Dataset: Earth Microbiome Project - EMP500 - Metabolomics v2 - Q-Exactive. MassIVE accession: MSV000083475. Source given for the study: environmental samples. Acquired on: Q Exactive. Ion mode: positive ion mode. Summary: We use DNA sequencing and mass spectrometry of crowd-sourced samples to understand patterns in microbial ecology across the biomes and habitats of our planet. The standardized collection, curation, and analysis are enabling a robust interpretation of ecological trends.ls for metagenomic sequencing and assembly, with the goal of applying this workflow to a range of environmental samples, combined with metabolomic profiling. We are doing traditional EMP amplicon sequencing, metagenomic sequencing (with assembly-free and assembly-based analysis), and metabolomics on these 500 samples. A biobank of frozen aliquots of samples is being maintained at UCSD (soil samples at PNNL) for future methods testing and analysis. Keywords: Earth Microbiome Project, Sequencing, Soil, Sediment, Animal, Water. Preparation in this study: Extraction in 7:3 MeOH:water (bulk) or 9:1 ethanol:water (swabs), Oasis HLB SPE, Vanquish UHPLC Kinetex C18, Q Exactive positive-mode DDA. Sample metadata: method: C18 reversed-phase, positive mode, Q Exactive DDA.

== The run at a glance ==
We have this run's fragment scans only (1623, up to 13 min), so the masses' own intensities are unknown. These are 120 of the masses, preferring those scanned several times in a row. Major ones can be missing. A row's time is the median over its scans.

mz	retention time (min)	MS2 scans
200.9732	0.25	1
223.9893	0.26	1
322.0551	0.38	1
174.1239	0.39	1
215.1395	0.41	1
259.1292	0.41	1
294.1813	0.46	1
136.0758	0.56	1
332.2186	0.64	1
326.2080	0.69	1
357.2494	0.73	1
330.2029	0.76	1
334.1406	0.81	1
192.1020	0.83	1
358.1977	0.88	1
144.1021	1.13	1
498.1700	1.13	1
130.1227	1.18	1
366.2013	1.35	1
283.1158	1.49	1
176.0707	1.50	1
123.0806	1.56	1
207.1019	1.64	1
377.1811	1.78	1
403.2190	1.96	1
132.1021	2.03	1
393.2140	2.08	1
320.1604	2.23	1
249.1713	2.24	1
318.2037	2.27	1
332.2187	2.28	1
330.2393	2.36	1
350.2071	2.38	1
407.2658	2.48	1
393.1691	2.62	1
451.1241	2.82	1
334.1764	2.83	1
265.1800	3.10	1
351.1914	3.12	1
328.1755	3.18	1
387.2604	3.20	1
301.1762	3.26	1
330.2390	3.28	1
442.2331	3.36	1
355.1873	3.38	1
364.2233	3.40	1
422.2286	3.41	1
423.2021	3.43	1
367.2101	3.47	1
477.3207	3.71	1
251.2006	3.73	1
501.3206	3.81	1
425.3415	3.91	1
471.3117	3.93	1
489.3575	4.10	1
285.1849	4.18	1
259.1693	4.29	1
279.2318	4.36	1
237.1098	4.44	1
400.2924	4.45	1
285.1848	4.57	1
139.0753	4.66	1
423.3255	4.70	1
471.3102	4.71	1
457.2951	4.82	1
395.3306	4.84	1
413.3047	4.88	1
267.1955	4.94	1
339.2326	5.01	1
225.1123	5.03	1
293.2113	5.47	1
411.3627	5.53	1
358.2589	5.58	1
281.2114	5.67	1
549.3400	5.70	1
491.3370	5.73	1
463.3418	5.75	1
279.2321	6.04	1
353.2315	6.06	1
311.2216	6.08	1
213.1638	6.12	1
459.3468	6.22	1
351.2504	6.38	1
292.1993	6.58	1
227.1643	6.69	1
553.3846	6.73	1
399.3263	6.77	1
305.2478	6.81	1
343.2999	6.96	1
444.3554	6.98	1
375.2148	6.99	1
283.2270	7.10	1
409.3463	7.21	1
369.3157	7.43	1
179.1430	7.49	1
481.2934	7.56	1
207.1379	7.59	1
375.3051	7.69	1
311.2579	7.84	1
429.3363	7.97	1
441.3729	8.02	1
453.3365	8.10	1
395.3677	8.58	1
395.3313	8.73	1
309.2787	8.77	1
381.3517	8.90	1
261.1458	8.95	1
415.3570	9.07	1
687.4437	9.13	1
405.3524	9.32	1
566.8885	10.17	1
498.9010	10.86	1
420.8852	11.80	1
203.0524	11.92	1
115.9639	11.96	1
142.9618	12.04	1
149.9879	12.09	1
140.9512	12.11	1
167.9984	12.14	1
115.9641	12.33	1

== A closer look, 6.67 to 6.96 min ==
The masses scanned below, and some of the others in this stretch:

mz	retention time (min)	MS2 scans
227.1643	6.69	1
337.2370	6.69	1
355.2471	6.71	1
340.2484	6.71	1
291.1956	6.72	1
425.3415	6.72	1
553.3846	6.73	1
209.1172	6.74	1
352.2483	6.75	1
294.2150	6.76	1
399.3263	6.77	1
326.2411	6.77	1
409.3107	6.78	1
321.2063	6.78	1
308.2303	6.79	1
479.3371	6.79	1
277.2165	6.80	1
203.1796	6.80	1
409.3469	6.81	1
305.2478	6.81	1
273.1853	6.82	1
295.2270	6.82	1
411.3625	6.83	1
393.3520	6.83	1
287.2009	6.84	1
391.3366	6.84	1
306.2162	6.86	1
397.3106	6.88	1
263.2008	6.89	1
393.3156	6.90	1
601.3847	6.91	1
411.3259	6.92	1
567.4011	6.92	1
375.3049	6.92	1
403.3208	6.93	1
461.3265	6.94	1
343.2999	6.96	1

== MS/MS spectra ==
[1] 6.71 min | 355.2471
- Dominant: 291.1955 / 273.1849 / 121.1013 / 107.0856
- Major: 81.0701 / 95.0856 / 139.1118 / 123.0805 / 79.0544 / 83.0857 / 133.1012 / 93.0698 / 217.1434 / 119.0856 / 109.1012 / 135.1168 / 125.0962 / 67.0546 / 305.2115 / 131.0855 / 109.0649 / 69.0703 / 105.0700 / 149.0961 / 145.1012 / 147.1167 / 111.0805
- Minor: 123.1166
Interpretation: C20H35O5+; most likely C20H34O5 as [M+H]+. No structure assigned. (p = 0.92).
Assigned peaks:
67.0546: C5H7+
69.0703: C5H9+
79.0544: C6H7+
81.0701: C6H9+
83.0857: C6H11+
93.0698: C7H9+
95.0856: C7H11+
105.0700: C8H9+
107.0856: C8H11+
109.0649: C7H9O+
109.1012: C8H13+
111.0805: C7H11O+
119.0856: C9H11+
123.0805: C8H11O+
123.1166: C9H15+
125.0962: C8H13O+
139.1118: C9H15O+
149.0961: C10H13O+
217.1434: C11H21O4+
273.1849: C18H25O2+
291.1955: C18H27O3+
305.2115: C19H29O3+

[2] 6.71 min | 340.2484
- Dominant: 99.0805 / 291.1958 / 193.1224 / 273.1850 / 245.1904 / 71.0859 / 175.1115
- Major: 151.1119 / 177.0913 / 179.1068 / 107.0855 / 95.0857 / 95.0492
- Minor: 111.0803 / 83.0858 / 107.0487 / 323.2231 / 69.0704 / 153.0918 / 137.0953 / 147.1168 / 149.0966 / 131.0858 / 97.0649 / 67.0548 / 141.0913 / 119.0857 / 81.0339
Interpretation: The ion is C19H34NO4+. (p = 1.00). Class: Fatty Acyls.
Assigned peaks:
67.0548: C5H7+
69.0704: C5H9+
71.0859: C5H11+
81.0339: C5H5O+
83.0858: C6H11+
95.0492: C6H7O+
95.0857: C7H11+
97.0649: C6H9O+
99.0805: C6H11O+
107.0487: C7H7O+
107.0855: C8H11+
111.0803: C7H11O+
119.0857: C9H11+
137.0953: C9H13O+
141.0913: C8H13O2+
149.0966: C10H13O+
151.1119: C10H15O+
153.0918: C9H13O2+
175.1115: C12H15O+
177.0913: C11H13O2+
179.1068: C11H15O2+
193.1224: C12H17O2+
245.1904: C17H25O+
273.1850: C18H25O2+
291.1958: C18H27O3+

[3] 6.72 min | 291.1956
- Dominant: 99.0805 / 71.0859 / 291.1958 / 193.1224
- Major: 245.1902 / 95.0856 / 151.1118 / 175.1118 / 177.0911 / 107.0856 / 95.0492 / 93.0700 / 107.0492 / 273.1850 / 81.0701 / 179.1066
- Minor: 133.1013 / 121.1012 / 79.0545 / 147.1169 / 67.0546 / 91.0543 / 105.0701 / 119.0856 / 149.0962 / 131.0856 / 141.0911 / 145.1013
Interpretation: The ion is C18H27O3+. (p = 1.00).
Assigned peaks:
67.0546: C5H7+
71.0859: C5H11+
79.0545: C6H7+
81.0701: C6H9+
91.0543: C7H7+
93.0700: C7H9+
95.0492: C6H7O+
95.0856: C7H11+
99.0805: C6H11O+
105.0701: C8H9+
107.0492: C7H7O+
107.0856: C8H11+
119.0856: C9H11+
141.0911: C8H13O2+
149.0962: C10H13O+
151.1118: C10H15O+
175.1118: C12H15O+
177.0911: C11H13O2+
179.1066: C11H15O2+
193.1224: C12H17O2+
245.1902: C17H25O+
273.1850: C18H25O2+
291.1958: C18H27O3+ precursor

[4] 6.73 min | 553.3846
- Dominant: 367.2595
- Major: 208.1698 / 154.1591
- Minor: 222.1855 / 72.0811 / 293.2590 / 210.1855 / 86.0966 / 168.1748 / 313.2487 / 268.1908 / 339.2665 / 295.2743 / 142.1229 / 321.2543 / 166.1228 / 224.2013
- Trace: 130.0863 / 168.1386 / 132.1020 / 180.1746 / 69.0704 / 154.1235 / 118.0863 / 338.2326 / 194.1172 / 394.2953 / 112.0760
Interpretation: Ion formula probably C30H53N2O7+. (p = 0.79).
Assigned peaks:
72.0811: C4H10N+
86.0966: C5H12N+
142.1229: C8H16NO+
154.1591: C10H20N+
166.1228: C10H16NO+
168.1748: C11H22N+
208.1698: C13H22NO+
210.1855: C13H24NO+
222.1855: C14H24NO+
224.2013: C14H26NO+
268.1908: C15H26NO3+
293.2590: C18H33N2O+
295.2743: C18H35N2O+
313.2487: C17H33N2O3+
321.2543: C19H33N2O2+
367.2595: C20H35N2O4+

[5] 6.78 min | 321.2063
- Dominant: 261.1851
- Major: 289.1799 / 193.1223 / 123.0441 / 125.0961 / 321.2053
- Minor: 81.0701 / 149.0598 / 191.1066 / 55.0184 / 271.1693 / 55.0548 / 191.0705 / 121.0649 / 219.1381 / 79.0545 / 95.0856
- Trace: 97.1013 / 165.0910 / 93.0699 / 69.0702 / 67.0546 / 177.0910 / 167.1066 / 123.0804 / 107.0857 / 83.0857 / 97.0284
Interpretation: The ion is C19H29O4+. (p = 0.99).
Assigned peaks:
55.0184: C3H3O+
55.0548: C4H7+
79.0545: C6H7+
81.0701: C6H9+
95.0856: C7H11+
121.0649: C8H9O+
123.0441: C7H7O2+
125.0961: C8H13O+
149.0598: C9H9O2+
191.0705: C11H11O3+
191.1066: C12H15O2+
193.1223: C12H17O2+
219.1381: C14H19O2+
261.1851: C17H25O2+
271.1693: C18H23O2+
289.1799: C18H25O3+
321.2053: C19H29O4+ precursor

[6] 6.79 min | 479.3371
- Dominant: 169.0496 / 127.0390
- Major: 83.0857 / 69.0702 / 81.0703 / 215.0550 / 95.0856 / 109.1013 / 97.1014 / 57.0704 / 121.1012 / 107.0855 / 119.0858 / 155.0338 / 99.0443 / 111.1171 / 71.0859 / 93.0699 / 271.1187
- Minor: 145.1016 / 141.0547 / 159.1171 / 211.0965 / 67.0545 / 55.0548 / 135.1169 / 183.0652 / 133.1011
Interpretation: Ion formula probably C28H47O6+. (p = 0.53).
Assigned peaks:
55.0548: C4H7+
57.0704: C4H9+
67.0545: C5H7+
69.0702: C5H9+
71.0859: C5H11+
81.0703: C6H9+
83.0857: C6H11+
93.0699: C7H9+
95.0856: C7H11+
97.1014: C7H13+
99.0443: C5H7O2+
107.0855: C8H11+
109.1013: C8H13+
111.1171: C8H15+
119.0858: C9H11+
127.0390: C6H7O3+
141.0547: C7H9O3+
155.0338: C7H7O4+
169.0496: C8H9O4+
183.0652: C9H11O4+
211.0965: C11H15O4+
215.0550: C9H11O6+
271.1187: C13H19O6+

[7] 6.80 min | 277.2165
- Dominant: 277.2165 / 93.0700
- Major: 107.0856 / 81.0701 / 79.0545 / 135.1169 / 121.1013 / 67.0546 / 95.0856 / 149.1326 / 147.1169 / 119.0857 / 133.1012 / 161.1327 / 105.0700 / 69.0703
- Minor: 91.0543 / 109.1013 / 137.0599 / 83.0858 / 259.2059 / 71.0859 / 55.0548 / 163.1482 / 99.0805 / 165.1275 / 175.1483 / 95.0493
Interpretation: The ion is C18H29O2+. (p = 1.00).
Assigned peaks:
55.0548: C4H7+
67.0546: C5H7+
69.0703: C5H9+
71.0859: C5H11+
79.0545: C6H7+
81.0701: C6H9+
83.0858: C6H11+
91.0543: C7H7+
93.0700: C7H9+
95.0493: C6H7O+
95.0856: C7H11+
99.0805: C6H11O+
105.0700: C8H9+
107.0856: C8H11+
109.1013: C8H13+
119.0857: C9H11+
137.0599: C8H9O2+
149.1326: C11H17+
161.1327: C12H17+
163.1482: C12H19+
165.1275: C11H17O+
175.1483: C13H19+
259.2059: C18H27O+
277.2165: C18H29O2+ precursor

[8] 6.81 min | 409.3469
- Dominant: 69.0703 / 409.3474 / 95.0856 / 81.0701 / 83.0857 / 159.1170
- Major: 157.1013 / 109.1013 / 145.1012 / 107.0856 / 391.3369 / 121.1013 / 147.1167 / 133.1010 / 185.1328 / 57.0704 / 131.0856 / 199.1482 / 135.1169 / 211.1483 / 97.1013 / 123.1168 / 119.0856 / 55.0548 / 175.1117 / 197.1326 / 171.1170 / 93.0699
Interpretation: The ion is C29H45O+. (p = 0.99). Class: Steroids and steroid derivatives.
Assigned peaks:
55.0548: C4H7+
57.0704: C4H9+
69.0703: C5H9+
81.0701: C6H9+
83.0857: C6H11+
93.0699: C7H9+
95.0856: C7H11+
97.1013: C7H13+
107.0856: C8H11+
109.1013: C8H13+
119.0856: C9H11+
123.1168: C9H15+
157.1013: C12H13+
171.1170: C13H15+
175.1117: C12H15O+
185.1328: C14H17+
197.1326: C15H17+
199.1482: C15H19+
211.1483: C16H19+
391.3369: C29H43+
409.3474: C29H45O+ precursor

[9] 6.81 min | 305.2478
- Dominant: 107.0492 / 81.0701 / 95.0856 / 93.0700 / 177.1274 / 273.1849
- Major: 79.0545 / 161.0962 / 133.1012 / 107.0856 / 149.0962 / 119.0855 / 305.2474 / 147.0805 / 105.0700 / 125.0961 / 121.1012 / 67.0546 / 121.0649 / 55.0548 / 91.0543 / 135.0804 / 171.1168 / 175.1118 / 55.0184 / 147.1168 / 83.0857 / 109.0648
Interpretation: The ion is C20H33O2+. (p = 1.00).
Assigned peaks:
55.0184: C3H3O+
55.0548: C4H7+
67.0546: C5H7+
79.0545: C6H7+
81.0701: C6H9+
83.0857: C6H11+
91.0543: C7H7+
93.0700: C7H9+
95.0856: C7H11+
105.0700: C8H9+
107.0492: C7H7O+
107.0856: C8H11+
109.0648: C7H9O+
119.0855: C9H11+
121.0649: C8H9O+
125.0961: C8H13O+
135.0804: C9H11O+
147.0805: C10H11O+
149.0962: C10H13O+
161.0962: C11H13O+
175.1118: C12H15O+
177.1274: C12H17O+
305.2474: C20H33O2+ precursor

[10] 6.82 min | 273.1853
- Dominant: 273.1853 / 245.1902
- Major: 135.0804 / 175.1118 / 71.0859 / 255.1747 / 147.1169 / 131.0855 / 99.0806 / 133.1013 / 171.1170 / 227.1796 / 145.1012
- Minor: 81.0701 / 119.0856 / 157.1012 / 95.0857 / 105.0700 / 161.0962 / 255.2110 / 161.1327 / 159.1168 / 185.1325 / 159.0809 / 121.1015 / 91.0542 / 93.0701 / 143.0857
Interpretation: The ion is C18H25O2+. (p = 1.00).
Assigned peaks:
71.0859: C5H11+
81.0701: C6H9+
91.0542: C7H7+
93.0701: C7H9+
95.0857: C7H11+
99.0806: C6H11O+
105.0700: C8H9+
119.0856: C9H11+
135.0804: C9H11O+
143.0857: C11H11+
157.1012: C12H13+
159.0809: C11H11O+
161.0962: C11H13O+
161.1327: C12H17+
171.1170: C13H15+
175.1118: C12H15O+
185.1325: C14H17+
227.1796: C17H23+
245.1902: C17H25O+
255.1747: C18H23O+
273.1853: C18H25O2+ precursor

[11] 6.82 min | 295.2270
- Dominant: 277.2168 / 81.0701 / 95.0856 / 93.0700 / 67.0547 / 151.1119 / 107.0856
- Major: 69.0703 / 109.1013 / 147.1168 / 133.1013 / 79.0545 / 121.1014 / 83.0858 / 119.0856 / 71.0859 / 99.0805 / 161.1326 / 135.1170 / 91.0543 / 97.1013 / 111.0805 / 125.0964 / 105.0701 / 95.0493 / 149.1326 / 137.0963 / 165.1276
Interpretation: The ion is C18H31O3+. (p = 1.00).
Assigned peaks:
67.0547: C5H7+
69.0703: C5H9+
71.0859: C5H11+
79.0545: C6H7+
81.0701: C6H9+
83.0858: C6H11+
91.0543: C7H7+
93.0700: C7H9+
95.0493: C6H7O+
95.0856: C7H11+
97.1013: C7H13+
99.0805: C6H11O+
105.0701: C8H9+
107.0856: C8H11+
109.1013: C8H13+
111.0805: C7H11O+
119.0856: C9H11+
125.0964: C8H13O+
137.0963: C9H13O+
149.1326: C11H17+
151.1119: C10H15O+
161.1326: C12H17+
165.1276: C11H17O+
277.2168: C18H29O2+

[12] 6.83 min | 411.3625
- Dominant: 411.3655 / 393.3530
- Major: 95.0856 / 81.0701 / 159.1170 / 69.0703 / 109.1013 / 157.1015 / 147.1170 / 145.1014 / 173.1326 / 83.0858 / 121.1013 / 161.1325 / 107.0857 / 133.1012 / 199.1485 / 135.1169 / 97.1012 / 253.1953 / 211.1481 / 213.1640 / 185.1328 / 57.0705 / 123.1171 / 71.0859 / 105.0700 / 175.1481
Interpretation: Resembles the [M+H-H2O]+ spectrum of 7alpha-Hydroxycholesterol (CC(C)CCCC(C)C1CCC2C3C(O)C=C4CC(O)CCC4(C)C3CCC12C, m/z 385.3465); the precursor differs by +C2H2. Ion formula C29H47O+. Most simply C2H2 more (two carbons and a double bond), position undetermined. Treat the relationship as a lead only.
Assigned peaks:
57.0705: C4H9+
69.0703: C5H9+
71.0859: C5H11+
81.0701: C6H9+
83.0858: C6H11+
95.0856: C7H11+
97.1012: C7H13+
105.0700: C8H9+
107.0857: C8H11+
109.1013: C8H13+
123.1171: C9H15+
157.1015: C12H13+
161.1325: C12H17+
173.1326: C13H17+
175.1481: C13H19+
185.1328: C14H17+
199.1485: C15H19+
211.1481: C16H19+
213.1640: C16H21+
253.1953: C19H25+
393.3530: C29H45+
411.3655: C29H47O+ precursor

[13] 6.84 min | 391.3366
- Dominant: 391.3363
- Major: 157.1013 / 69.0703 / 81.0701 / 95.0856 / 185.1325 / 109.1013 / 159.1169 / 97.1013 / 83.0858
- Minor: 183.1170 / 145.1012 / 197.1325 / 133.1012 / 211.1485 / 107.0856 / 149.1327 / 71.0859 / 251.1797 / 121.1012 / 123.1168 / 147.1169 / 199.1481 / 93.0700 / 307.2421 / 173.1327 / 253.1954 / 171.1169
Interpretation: The ion is C29H43+. Another ion of the same compound would help confirm this. (p = 0.93).
Assigned peaks:
69.0703: C5H9+
71.0859: C5H11+
81.0701: C6H9+
83.0858: C6H11+
93.0700: C7H9+
95.0856: C7H11+
97.1013: C7H13+
107.0856: C8H11+
109.1013: C8H13+
123.1168: C9H15+
149.1327: C11H17+
157.1013: C12H13+
171.1169: C13H15+
173.1327: C13H17+
183.1170: C14H15+
185.1325: C14H17+
197.1325: C15H17+
199.1481: C15H19+
211.1485: C16H19+
251.1797: C19H23+
253.1954: C19H25+
307.2421: C23H31+
391.3363: C29H43+ precursor

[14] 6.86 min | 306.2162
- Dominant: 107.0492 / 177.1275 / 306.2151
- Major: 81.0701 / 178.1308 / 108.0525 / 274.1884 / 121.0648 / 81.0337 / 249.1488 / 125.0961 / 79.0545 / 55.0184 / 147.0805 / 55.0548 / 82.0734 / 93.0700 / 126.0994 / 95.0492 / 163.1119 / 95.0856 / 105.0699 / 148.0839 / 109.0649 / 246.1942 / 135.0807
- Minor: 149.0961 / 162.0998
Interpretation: Mass differences fit C2H4O2 to 246.1942. By mass alone: 163.1119 C11H15O+, 149.0961 C10H13O+, 135.0807 C9H11O+, 125.0961 C8H13O+, 121.0648 C8H9O+, 109.0649 C7H9O+, 107.0492 C7H7O+, 105.0699 C8H9+, 95.0856 C7H11+, 95.0492 C6H7O+, 93.0700 C7H9+, 81.0701 C6H9+, 81.0337 C5H5O+, 79.0545 C6H7+, 55.0548 C4H7+, 55.0184 C3H3O+. Formula: undetermined. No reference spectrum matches.

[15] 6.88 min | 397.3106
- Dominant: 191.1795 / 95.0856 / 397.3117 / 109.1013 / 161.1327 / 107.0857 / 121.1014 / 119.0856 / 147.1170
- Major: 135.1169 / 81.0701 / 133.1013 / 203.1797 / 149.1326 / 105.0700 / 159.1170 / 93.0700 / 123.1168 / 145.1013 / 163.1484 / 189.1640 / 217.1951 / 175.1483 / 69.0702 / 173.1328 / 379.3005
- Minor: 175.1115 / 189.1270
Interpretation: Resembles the [M+H-H2O]+ spectrum of Trametenolic acid (CC(C)=CCCC(C(=O)O)C1CCC2(C)C3=C(CCC12C)C1(C)CCC(O)C(C)(C)C1CC3, m/z 439.3571); the precursor differs by -C3H6. That gives C27H41O2+.
Assigned peaks:
69.0702: C5H9+
81.0701: C6H9+
93.0700: C7H9+
95.0856: C7H11+
105.0700: C8H9+
107.0857: C8H11+
109.1013: C8H13+
119.0856: C9H11+
123.1168: C9H15+
149.1326: C11H17+
161.1327: C12H17+
173.1328: C13H17+
175.1483: C13H19+
189.1640: C14H21+
191.1795: C14H23+
203.1797: C15H23+
397.3117: C27H41O2+ precursor

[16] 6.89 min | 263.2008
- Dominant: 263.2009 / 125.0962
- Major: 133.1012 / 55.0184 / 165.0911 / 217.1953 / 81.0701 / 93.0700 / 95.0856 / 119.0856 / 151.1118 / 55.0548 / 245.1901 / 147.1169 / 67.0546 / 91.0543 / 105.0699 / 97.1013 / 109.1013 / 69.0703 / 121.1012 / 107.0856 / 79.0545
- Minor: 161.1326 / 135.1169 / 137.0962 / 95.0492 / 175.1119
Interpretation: The ion is C17H27O2+. (p = 1.00).
Assigned peaks:
55.0184: C3H3O+
55.0548: C4H7+
67.0546: C5H7+
69.0703: C5H9+
79.0545: C6H7+
81.0701: C6H9+
91.0543: C7H7+
93.0700: C7H9+
95.0492: C6H7O+
95.0856: C7H11+
97.1013: C7H13+
105.0699: C8H9+
107.0856: C8H11+
109.1013: C8H13+
119.0856: C9H11+
125.0962: C8H13O+
137.0962: C9H13O+
151.1118: C10H15O+
161.1326: C12H17+
165.0911: C10H13O2+
175.1119: C12H15O+
217.1953: C16H25+
245.1901: C17H25O+
263.2009: C17H27O2+ precursor

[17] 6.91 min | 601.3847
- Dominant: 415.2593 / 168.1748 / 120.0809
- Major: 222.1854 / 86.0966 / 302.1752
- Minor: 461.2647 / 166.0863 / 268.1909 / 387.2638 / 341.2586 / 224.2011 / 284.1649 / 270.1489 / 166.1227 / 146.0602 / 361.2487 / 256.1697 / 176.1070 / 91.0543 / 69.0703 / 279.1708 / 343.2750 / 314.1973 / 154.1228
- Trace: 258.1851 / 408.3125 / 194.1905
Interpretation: Ion formula probably C34H53N2O7+. (p = 0.55).
Assigned peaks:
69.0703: C5H9+
86.0966: C5H12N+
91.0543: C7H7+
120.0809: C8H10N+
146.0602: C9H8NO+
154.1228: C9H16NO+
166.0863: C9H12NO2+
166.1227: C10H16NO+
168.1748: C11H22N+
176.1070: C11H14NO+
222.1854: C14H24NO+
224.2011: C14H26NO+
256.1697: C17H22NO+
268.1909: C15H26NO3+
270.1489: C17H20NO2+
279.1708: C15H23N2O3+
284.1649: C18H22NO2+
302.1752: C18H24NO3+
314.1973: C16H28NO5+
341.2586: C22H33N2O+
343.2750: C22H35N2O+
361.2487: C21H33N2O3+
387.2638: C23H35N2O3+
415.2593: C24H35N2O4+
461.2647: C25H37N2O6+

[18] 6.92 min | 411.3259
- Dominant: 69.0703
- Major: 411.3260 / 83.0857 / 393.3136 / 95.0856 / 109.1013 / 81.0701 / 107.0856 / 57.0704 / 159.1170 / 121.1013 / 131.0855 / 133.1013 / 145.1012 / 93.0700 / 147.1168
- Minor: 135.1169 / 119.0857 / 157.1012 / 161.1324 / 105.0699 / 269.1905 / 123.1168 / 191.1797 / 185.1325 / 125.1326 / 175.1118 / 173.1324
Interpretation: The ion is C28H43O2+. (p = 1.00). Class: Steroids and steroid derivatives.
Assigned peaks:
57.0704: C4H9+
69.0703: C5H9+
81.0701: C6H9+
83.0857: C6H11+
93.0700: C7H9+
95.0856: C7H11+
105.0699: C8H9+
107.0856: C8H11+
109.1013: C8H13+
119.0857: C9H11+
123.1168: C9H15+
125.1326: C9H17+
157.1012: C12H13+
161.1324: C12H17+
173.1324: C13H17+
175.1118: C12H15O+
185.1325: C14H17+
191.1797: C14H23+
269.1905: C19H25O+
411.3260: C28H43O2+ precursor

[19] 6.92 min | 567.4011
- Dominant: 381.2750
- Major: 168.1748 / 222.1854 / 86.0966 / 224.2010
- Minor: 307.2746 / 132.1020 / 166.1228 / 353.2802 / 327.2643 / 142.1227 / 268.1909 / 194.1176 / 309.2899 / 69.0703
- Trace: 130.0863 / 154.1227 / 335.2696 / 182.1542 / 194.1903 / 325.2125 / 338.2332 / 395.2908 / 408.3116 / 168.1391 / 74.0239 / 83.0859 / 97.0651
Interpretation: Ion formula probably C31H55N2O7+. (p = 0.55).
Assigned peaks:
69.0703: C5H9+
86.0966: C5H12N+
132.1020: C6H14NO2+
142.1227: C8H16NO+
166.1228: C10H16NO+
168.1748: C11H22N+
194.1176: C11H16NO2+
222.1854: C14H24NO+
224.2010: C14H26NO+
268.1909: C15H26NO3+
307.2746: C19H35N2O+
309.2899: C19H37N2O+
327.2643: C18H35N2O3+
353.2802: C20H37N2O3+
381.2750: C21H37N2O4+

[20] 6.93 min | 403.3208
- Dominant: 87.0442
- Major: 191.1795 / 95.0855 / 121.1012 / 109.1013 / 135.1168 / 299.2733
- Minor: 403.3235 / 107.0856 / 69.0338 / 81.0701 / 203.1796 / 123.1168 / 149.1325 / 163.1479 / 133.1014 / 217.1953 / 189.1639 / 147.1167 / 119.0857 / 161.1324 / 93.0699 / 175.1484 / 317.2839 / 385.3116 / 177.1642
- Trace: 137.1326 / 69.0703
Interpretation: The ion is C26H43O3+. (p = 0.99).
Assigned peaks:
69.0338: C4H5O+
81.0701: C6H9+
87.0442: C4H7O2+
93.0699: C7H9+
95.0855: C7H11+
107.0856: C8H11+
109.1013: C8H13+
119.0857: C9H11+
123.1168: C9H15+
149.1325: C11H17+
161.1324: C12H17+
163.1479: C12H19+
175.1484: C13H19+
177.1642: C13H21+
189.1639: C14H21+
191.1795: C14H23+
203.1796: C15H23+
217.1953: C16H25+
299.2733: C22H35+
317.2839: C22H37O+
385.3116: C26H41O2+
403.3235: C26H43O3+ precursor

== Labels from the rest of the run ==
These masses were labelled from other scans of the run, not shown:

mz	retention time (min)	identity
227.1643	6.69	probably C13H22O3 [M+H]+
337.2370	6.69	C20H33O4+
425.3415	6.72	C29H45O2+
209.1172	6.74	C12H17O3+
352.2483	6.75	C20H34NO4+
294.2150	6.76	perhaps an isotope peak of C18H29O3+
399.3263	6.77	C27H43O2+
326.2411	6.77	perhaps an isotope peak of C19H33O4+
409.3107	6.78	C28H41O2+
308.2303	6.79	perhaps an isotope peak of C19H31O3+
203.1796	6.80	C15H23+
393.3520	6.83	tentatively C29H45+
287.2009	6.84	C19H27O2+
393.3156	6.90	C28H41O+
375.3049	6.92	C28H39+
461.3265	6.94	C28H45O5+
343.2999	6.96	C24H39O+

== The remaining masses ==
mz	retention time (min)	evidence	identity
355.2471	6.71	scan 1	probably C20H34O5 [M+H]+
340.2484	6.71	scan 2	C19H34NO4+
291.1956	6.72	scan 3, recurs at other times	C18H27O3+ (perhaps background, or a peak's tail)
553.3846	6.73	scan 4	tentatively C30H53N2O7+
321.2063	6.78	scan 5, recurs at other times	C19H29O4+ (perhaps background, or a peak's tail)
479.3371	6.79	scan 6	tentatively C28H47O6+
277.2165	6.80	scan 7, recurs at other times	C18H29O2+ (perhaps background, or a peak's tail)
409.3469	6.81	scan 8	C29H45O+
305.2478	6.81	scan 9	C20H33O2+
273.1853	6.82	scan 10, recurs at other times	C18H25O2+ (perhaps background, or a peak's tail)
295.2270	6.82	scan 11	C18H31O3+
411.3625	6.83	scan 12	C29H47O+
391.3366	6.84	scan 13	probably C29H43+
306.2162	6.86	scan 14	not assigned
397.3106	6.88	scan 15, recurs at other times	C27H41O2+ (perhaps background, or a peak's tail)
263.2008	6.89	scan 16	C17H27O2+
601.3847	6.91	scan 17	tentatively C34H53N2O7+
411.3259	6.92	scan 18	C28H43O2+
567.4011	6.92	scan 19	tentatively C31H55N2O7+
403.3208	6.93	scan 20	C26H43O3+